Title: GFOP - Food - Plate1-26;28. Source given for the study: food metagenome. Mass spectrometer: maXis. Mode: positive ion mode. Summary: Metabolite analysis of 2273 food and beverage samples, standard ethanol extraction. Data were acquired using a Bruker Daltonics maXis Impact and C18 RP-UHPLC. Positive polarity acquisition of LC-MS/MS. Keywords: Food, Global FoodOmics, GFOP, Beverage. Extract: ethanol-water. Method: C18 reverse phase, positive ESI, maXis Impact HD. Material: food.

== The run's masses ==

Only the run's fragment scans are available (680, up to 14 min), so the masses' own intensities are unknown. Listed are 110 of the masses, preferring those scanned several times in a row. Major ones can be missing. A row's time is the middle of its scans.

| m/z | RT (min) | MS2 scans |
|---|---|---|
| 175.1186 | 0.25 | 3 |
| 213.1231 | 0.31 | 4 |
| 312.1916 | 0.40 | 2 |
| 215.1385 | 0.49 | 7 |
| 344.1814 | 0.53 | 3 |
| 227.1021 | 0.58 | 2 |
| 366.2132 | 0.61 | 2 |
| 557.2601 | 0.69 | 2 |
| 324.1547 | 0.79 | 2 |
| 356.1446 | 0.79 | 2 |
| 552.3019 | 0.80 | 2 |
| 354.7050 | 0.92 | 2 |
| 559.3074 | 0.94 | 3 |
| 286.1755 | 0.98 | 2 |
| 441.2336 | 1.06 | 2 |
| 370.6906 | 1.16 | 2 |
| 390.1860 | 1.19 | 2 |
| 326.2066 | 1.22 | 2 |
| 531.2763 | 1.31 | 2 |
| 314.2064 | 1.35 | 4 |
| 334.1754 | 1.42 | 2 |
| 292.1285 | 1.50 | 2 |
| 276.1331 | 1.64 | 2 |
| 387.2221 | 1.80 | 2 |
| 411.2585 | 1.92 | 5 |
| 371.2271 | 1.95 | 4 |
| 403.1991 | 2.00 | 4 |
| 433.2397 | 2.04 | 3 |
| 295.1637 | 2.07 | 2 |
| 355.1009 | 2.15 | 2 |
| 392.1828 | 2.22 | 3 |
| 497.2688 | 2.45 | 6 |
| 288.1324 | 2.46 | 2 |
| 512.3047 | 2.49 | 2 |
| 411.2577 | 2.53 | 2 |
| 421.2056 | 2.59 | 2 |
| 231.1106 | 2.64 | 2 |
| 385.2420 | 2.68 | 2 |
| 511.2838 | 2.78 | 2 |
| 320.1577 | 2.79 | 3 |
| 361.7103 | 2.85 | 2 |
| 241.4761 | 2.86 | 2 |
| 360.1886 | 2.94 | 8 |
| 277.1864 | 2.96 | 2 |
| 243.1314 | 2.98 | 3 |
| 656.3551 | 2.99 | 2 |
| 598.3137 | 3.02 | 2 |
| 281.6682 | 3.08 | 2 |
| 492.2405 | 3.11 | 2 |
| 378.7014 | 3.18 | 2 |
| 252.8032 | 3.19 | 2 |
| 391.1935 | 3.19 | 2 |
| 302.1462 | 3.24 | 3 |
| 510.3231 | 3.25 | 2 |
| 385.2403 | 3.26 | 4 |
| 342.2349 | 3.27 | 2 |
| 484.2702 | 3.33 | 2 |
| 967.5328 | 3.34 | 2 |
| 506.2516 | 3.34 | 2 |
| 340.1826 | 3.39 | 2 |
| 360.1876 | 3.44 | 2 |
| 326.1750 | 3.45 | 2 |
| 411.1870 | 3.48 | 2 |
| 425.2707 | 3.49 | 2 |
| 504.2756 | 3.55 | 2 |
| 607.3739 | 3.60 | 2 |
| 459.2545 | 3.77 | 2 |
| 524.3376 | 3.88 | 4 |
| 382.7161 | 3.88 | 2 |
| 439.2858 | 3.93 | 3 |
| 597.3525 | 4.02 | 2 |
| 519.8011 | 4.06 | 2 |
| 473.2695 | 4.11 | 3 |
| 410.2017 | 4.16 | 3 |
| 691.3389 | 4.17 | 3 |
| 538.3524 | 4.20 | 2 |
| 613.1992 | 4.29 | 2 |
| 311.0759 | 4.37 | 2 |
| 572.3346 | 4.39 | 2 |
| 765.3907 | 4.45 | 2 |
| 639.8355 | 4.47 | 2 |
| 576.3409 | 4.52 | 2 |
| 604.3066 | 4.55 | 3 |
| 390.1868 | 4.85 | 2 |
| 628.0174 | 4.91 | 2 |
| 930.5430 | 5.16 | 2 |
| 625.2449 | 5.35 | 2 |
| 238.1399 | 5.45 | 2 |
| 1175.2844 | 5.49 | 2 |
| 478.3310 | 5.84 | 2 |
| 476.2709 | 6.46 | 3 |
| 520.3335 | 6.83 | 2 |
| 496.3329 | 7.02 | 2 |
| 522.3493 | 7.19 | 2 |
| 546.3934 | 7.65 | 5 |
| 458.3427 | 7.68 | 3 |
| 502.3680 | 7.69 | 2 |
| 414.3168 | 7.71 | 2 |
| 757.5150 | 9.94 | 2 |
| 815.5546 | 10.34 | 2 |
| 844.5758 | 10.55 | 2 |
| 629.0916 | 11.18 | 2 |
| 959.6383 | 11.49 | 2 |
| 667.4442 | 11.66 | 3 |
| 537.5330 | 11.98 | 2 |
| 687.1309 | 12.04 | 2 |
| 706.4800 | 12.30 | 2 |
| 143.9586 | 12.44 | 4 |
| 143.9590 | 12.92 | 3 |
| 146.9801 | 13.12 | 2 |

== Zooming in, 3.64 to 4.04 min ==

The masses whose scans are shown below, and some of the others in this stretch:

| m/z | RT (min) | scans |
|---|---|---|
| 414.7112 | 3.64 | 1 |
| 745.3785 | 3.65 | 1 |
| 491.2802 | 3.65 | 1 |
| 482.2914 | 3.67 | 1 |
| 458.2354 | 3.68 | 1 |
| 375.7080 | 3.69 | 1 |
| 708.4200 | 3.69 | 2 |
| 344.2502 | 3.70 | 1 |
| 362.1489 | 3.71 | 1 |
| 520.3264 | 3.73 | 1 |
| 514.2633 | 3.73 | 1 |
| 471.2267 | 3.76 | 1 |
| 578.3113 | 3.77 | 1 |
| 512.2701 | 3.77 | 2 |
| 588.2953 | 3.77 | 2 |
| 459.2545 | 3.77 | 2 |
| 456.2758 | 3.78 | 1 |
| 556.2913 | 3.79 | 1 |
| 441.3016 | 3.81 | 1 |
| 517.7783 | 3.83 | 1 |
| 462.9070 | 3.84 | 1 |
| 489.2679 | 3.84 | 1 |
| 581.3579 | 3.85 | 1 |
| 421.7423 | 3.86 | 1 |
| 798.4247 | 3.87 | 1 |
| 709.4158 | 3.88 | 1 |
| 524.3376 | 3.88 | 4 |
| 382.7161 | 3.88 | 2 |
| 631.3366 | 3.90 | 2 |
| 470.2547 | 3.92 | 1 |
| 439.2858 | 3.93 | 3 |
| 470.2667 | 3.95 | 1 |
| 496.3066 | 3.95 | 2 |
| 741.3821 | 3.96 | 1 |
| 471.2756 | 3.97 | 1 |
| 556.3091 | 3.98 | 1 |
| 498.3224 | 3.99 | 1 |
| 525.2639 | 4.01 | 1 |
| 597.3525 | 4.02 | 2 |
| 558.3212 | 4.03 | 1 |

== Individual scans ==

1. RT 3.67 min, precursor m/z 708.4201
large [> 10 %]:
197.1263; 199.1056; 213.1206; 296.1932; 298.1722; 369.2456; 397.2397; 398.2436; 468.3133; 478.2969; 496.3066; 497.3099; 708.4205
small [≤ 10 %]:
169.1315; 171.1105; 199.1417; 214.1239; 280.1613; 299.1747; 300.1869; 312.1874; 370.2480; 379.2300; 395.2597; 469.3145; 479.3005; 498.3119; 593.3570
[M+H]+ of C34H57N7O9; probably CC(C)C(NC(=O)C(NC(=O)C1CCCN1C(=O)C(N)C(C)O)C(C)C)C(=O)NC(C(=O)N1CCCC1C(=O)N1CCCC1C(=O)O)C(C)C or a near isomer. Confidence 0.79. Likely class: Polypeptides.
Annotated peaks:
- 213.1206 C8H15N5O2+•
- 280.1613 C9H22N5O5+
- 298.1722 C9H24N5O6+
- 312.1874 C10H26N5O6+
- 708.4205 precursor

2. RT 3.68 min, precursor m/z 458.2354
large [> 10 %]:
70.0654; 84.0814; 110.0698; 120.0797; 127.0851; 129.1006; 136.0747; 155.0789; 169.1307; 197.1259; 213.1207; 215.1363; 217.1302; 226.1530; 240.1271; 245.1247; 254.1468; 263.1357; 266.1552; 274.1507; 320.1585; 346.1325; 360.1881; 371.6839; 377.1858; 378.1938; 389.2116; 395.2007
Low-mass fragments fit 84.0814 C5H10N+, 70.0654 C4H8N+.

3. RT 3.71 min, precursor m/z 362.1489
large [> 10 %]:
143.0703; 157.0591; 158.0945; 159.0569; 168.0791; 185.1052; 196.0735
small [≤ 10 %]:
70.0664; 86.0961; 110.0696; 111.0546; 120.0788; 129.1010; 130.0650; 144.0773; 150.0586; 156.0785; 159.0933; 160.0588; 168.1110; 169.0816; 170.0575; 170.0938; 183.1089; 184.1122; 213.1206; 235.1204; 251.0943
Low-mass fragments fit 130.0650 C9H8N+, 111.0546 C5H7N2O+, 86.0961 C5H12N+.

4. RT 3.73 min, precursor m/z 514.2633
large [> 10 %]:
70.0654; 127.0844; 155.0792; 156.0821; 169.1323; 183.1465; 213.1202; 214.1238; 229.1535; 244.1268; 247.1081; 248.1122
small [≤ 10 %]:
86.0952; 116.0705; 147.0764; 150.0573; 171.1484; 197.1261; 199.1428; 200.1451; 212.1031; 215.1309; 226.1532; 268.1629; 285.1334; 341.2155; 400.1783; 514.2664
Low-mass fragments fit 116.0705 C5H10NO2+, 86.0952 C5H12N+, 70.0654 C4H8N+.

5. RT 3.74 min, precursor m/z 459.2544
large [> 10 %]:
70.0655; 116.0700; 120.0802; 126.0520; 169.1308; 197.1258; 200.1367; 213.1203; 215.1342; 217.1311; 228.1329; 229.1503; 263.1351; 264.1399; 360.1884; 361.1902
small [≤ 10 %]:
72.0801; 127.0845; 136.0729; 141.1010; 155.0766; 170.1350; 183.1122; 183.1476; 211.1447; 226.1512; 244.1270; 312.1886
Low-mass fragments fit 120.0802 C8H10N+, 116.0700 C5H10NO2+, 72.0801 C4H10N+, 70.0655 C4H8N+.

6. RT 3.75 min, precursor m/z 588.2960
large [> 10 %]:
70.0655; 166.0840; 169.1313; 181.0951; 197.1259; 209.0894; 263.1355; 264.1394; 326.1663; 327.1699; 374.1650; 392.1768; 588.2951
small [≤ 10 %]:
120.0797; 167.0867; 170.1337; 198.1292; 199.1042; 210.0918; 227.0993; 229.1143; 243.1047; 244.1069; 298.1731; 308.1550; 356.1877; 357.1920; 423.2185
[M+H]+ of C29H41N5O8; probably CC(C)C(NC(=O)C1CCCN1)C(=O)NC(CCC(=O)O)C(=O)N1CCCC1C(=O)NC(Cc1ccccc1)C(=O)O or a near isomer. Confidence 0.79. Likely class: Polypeptides.
Annotated peaks:
- 70.0655 C4H8N+
- 120.0797 C8H10N+
- 197.1259 C8H15N5O+•
- 199.1042 C4H15N4O5+
- 326.1663 C10H24N5O7+
- 374.1650 C14H24N5O7+
- 392.1768 C14H26N5O8+
- 588.2951 precursor

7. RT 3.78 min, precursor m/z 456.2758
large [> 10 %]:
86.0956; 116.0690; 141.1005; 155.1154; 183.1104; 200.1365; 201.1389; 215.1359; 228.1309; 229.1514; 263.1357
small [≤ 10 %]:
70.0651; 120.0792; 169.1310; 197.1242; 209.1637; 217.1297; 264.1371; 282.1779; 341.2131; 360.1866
Low-mass fragments fit 116.0690 C5H10NO2+, 86.0956 C5H12N+, 70.0651 C4H8N+.

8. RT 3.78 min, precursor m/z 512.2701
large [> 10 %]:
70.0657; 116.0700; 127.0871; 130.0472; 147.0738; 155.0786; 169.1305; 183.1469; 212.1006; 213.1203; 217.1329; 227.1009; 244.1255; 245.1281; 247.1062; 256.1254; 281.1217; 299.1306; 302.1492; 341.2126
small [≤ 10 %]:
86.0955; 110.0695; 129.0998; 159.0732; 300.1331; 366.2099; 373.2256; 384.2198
Low-mass fragments fit 127.0871 C6H11N2O+, 116.0700 C5H10NO2+, 86.0955 C5H12N+, 70.0657 C4H8N+.

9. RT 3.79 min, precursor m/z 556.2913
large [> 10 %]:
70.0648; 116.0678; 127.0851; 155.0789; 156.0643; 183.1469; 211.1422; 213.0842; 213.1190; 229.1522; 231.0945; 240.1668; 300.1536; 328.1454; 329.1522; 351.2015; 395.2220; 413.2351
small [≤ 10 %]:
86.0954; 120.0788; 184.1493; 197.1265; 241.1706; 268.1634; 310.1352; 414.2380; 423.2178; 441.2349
Low-mass fragments fit 86.0954 C5H12N+, 70.0648 C4H8N+.

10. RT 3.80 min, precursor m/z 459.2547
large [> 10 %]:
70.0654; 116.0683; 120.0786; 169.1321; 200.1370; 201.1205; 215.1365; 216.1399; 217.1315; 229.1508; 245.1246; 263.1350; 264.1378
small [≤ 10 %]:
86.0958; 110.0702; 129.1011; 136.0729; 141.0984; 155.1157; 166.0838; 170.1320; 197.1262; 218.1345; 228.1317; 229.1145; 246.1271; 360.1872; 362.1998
Low-mass fragments fit 86.0958 C5H12N+, 70.0654 C4H8N+.

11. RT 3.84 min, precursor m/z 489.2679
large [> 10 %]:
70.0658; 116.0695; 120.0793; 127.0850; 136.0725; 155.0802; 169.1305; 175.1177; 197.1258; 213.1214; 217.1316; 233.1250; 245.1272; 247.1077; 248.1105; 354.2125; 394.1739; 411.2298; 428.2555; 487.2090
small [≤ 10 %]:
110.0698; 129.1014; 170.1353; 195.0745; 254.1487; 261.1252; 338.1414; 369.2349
Low-mass fragments fit 116.0695 C5H10NO2+, 70.0658 C4H8N+.

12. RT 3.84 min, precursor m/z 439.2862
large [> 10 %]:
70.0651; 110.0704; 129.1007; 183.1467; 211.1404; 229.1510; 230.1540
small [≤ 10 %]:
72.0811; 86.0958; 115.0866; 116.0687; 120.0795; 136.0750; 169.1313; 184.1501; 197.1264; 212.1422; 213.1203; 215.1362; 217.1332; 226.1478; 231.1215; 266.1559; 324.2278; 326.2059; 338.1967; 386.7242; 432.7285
Low-mass fragments fit 86.0958 C5H12N+, 70.0651 C4H8N+.

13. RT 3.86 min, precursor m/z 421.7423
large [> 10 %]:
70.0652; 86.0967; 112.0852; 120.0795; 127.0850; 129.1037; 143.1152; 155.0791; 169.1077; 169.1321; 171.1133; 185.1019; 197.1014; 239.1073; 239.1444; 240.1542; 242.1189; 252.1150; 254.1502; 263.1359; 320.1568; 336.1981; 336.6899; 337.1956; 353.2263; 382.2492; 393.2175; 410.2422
Low-mass fragments fit 86.0967 C5H12N+, 70.0652 C4H8N+.

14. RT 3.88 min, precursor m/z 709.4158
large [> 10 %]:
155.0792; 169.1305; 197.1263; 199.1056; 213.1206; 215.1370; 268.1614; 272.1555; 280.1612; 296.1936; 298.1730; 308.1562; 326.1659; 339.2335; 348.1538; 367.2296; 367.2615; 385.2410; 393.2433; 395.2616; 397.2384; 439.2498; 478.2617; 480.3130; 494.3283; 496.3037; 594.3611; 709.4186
Best ion formula, uncertain: C31H65O17+. A better scan would help confirm this. Much of the strong signal is not assigned to this ion.

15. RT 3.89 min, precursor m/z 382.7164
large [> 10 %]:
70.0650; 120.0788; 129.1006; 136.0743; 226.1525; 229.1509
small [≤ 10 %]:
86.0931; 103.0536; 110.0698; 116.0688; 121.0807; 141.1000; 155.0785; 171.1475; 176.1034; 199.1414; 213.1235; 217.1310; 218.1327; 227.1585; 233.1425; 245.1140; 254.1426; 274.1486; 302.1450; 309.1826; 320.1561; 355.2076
Low-mass fragments fit 103.0536 C8H7+, 70.0650 C4H8N+.

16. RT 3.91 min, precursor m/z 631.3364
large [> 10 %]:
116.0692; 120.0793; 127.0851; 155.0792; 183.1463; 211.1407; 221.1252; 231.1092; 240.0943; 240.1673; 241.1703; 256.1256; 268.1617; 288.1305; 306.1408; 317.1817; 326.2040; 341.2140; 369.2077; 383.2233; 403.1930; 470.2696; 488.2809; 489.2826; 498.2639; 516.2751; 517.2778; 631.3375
Low-mass fragments fit 116.0692 C5H10NO2+.

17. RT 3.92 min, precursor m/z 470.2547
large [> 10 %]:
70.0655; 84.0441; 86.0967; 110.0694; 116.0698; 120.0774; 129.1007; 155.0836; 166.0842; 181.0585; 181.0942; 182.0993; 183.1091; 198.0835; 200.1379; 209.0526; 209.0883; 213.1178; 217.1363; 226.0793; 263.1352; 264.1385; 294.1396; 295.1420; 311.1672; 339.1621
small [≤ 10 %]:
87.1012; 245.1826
Best ion formula, uncertain: C20H40NO11+. The call may need more than this one scan. Confidence 0.54.
Annotated peaks:
- 311.1672 C13H27O8+
- 339.1621 C14H27O9+

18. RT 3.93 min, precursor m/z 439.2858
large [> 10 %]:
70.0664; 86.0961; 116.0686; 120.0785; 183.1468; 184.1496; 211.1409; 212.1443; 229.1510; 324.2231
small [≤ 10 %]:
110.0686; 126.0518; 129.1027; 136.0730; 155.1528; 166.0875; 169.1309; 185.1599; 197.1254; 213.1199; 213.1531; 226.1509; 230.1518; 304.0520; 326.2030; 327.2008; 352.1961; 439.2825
Low-mass fragments fit 129.1027 C6H13N2O+, 86.0961 C5H12N+.

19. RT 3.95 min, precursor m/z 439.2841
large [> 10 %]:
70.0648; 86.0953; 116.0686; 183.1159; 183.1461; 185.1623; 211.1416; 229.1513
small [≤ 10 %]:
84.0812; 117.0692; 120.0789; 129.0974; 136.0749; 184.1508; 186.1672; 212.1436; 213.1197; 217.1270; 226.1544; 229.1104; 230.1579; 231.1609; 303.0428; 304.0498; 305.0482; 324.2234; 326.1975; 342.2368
Low-mass fragments fit 86.0953 C5H12N+, 70.0648 C4H8N+.

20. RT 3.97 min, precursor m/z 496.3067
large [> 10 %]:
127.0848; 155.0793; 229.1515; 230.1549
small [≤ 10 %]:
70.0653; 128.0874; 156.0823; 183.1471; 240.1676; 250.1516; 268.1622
Best ion formula, uncertain: C24H42N5O6+. Confidence 0.75. Likely class: Polypeptides.
Annotated peaks:
- 70.0653 C4H8N+
- 155.0793 C5H9N5O+•
- 240.1676 C7H22N5O4+

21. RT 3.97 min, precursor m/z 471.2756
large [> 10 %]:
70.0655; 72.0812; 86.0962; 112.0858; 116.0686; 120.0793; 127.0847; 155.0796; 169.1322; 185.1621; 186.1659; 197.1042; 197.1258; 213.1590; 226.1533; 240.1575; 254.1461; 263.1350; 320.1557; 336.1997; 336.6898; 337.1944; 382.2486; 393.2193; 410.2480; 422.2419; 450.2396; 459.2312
Low-mass fragments fit 86.0962 C5H12N+, 72.0812 C4H10N+, 70.0655 C4H8N+.

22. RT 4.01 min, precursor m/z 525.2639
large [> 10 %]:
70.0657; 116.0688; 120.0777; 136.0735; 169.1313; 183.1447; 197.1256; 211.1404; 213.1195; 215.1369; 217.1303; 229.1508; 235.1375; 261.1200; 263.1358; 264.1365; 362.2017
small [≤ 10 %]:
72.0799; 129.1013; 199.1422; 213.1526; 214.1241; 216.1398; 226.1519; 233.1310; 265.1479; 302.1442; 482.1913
The ion at 263.1358 would be the monomer if this is a proton-bound dimer. Low-mass fragments fit 72.0799 C4H10N+, 70.0657 C4H8N+.

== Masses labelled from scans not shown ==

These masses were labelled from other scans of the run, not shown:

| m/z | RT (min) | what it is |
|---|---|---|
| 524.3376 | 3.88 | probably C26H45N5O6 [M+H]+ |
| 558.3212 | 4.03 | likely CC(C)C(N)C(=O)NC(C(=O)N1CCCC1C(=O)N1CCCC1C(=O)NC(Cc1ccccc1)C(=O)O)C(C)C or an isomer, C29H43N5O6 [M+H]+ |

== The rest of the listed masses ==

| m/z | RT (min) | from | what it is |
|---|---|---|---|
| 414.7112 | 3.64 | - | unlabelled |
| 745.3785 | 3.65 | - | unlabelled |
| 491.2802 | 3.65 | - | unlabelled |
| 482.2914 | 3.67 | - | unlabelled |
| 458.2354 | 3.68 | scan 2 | unlabelled |
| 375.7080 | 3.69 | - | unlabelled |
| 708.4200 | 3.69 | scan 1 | likely CC(C)C(NC(=O)C(NC(=O)C1CCCN1C(=O)C(N)C(C)O)C(C)C)C(=O)NC(C(=O)N1CCCC1C(=O)N1CCCC1C(=O)O)C(C)C or an isomer, C34H57N7O9 [M+H]+ |
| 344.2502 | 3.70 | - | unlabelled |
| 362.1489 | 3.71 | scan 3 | unlabelled |
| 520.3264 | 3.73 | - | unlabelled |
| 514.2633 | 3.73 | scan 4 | unlabelled |
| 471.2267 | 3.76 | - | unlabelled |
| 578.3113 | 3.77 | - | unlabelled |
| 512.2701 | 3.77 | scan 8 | unlabelled |
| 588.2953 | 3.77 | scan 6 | likely CC(C)C(NC(=O)C1CCCN1)C(=O)NC(CCC(=O)O)C(=O)N1CCCC1C(=O)NC(Cc1ccccc1)C(=O)O or an isomer, C29H41N5O8 [M+H]+ |
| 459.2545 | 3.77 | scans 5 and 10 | unlabelled |
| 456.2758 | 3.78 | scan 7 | unlabelled |
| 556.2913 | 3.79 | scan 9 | unlabelled |
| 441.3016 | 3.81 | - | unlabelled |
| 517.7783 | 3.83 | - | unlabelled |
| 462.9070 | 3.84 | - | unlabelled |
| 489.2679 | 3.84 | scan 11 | unlabelled |
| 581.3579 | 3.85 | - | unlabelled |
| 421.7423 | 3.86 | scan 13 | unlabelled |
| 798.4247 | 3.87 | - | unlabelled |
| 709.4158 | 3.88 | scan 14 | tentatively C31H65O17+ (the spectrum may be mixed) |
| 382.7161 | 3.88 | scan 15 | unlabelled |
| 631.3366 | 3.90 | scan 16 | unlabelled |
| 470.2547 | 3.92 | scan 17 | tentatively C20H40NO11+ |
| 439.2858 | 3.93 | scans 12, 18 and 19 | unlabelled |
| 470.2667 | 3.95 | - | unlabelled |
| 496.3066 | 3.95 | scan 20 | tentatively C24H42N5O6+ |
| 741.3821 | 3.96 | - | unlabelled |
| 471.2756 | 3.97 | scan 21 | unlabelled |
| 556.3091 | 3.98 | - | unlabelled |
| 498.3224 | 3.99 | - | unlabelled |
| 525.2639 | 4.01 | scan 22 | unlabelled |
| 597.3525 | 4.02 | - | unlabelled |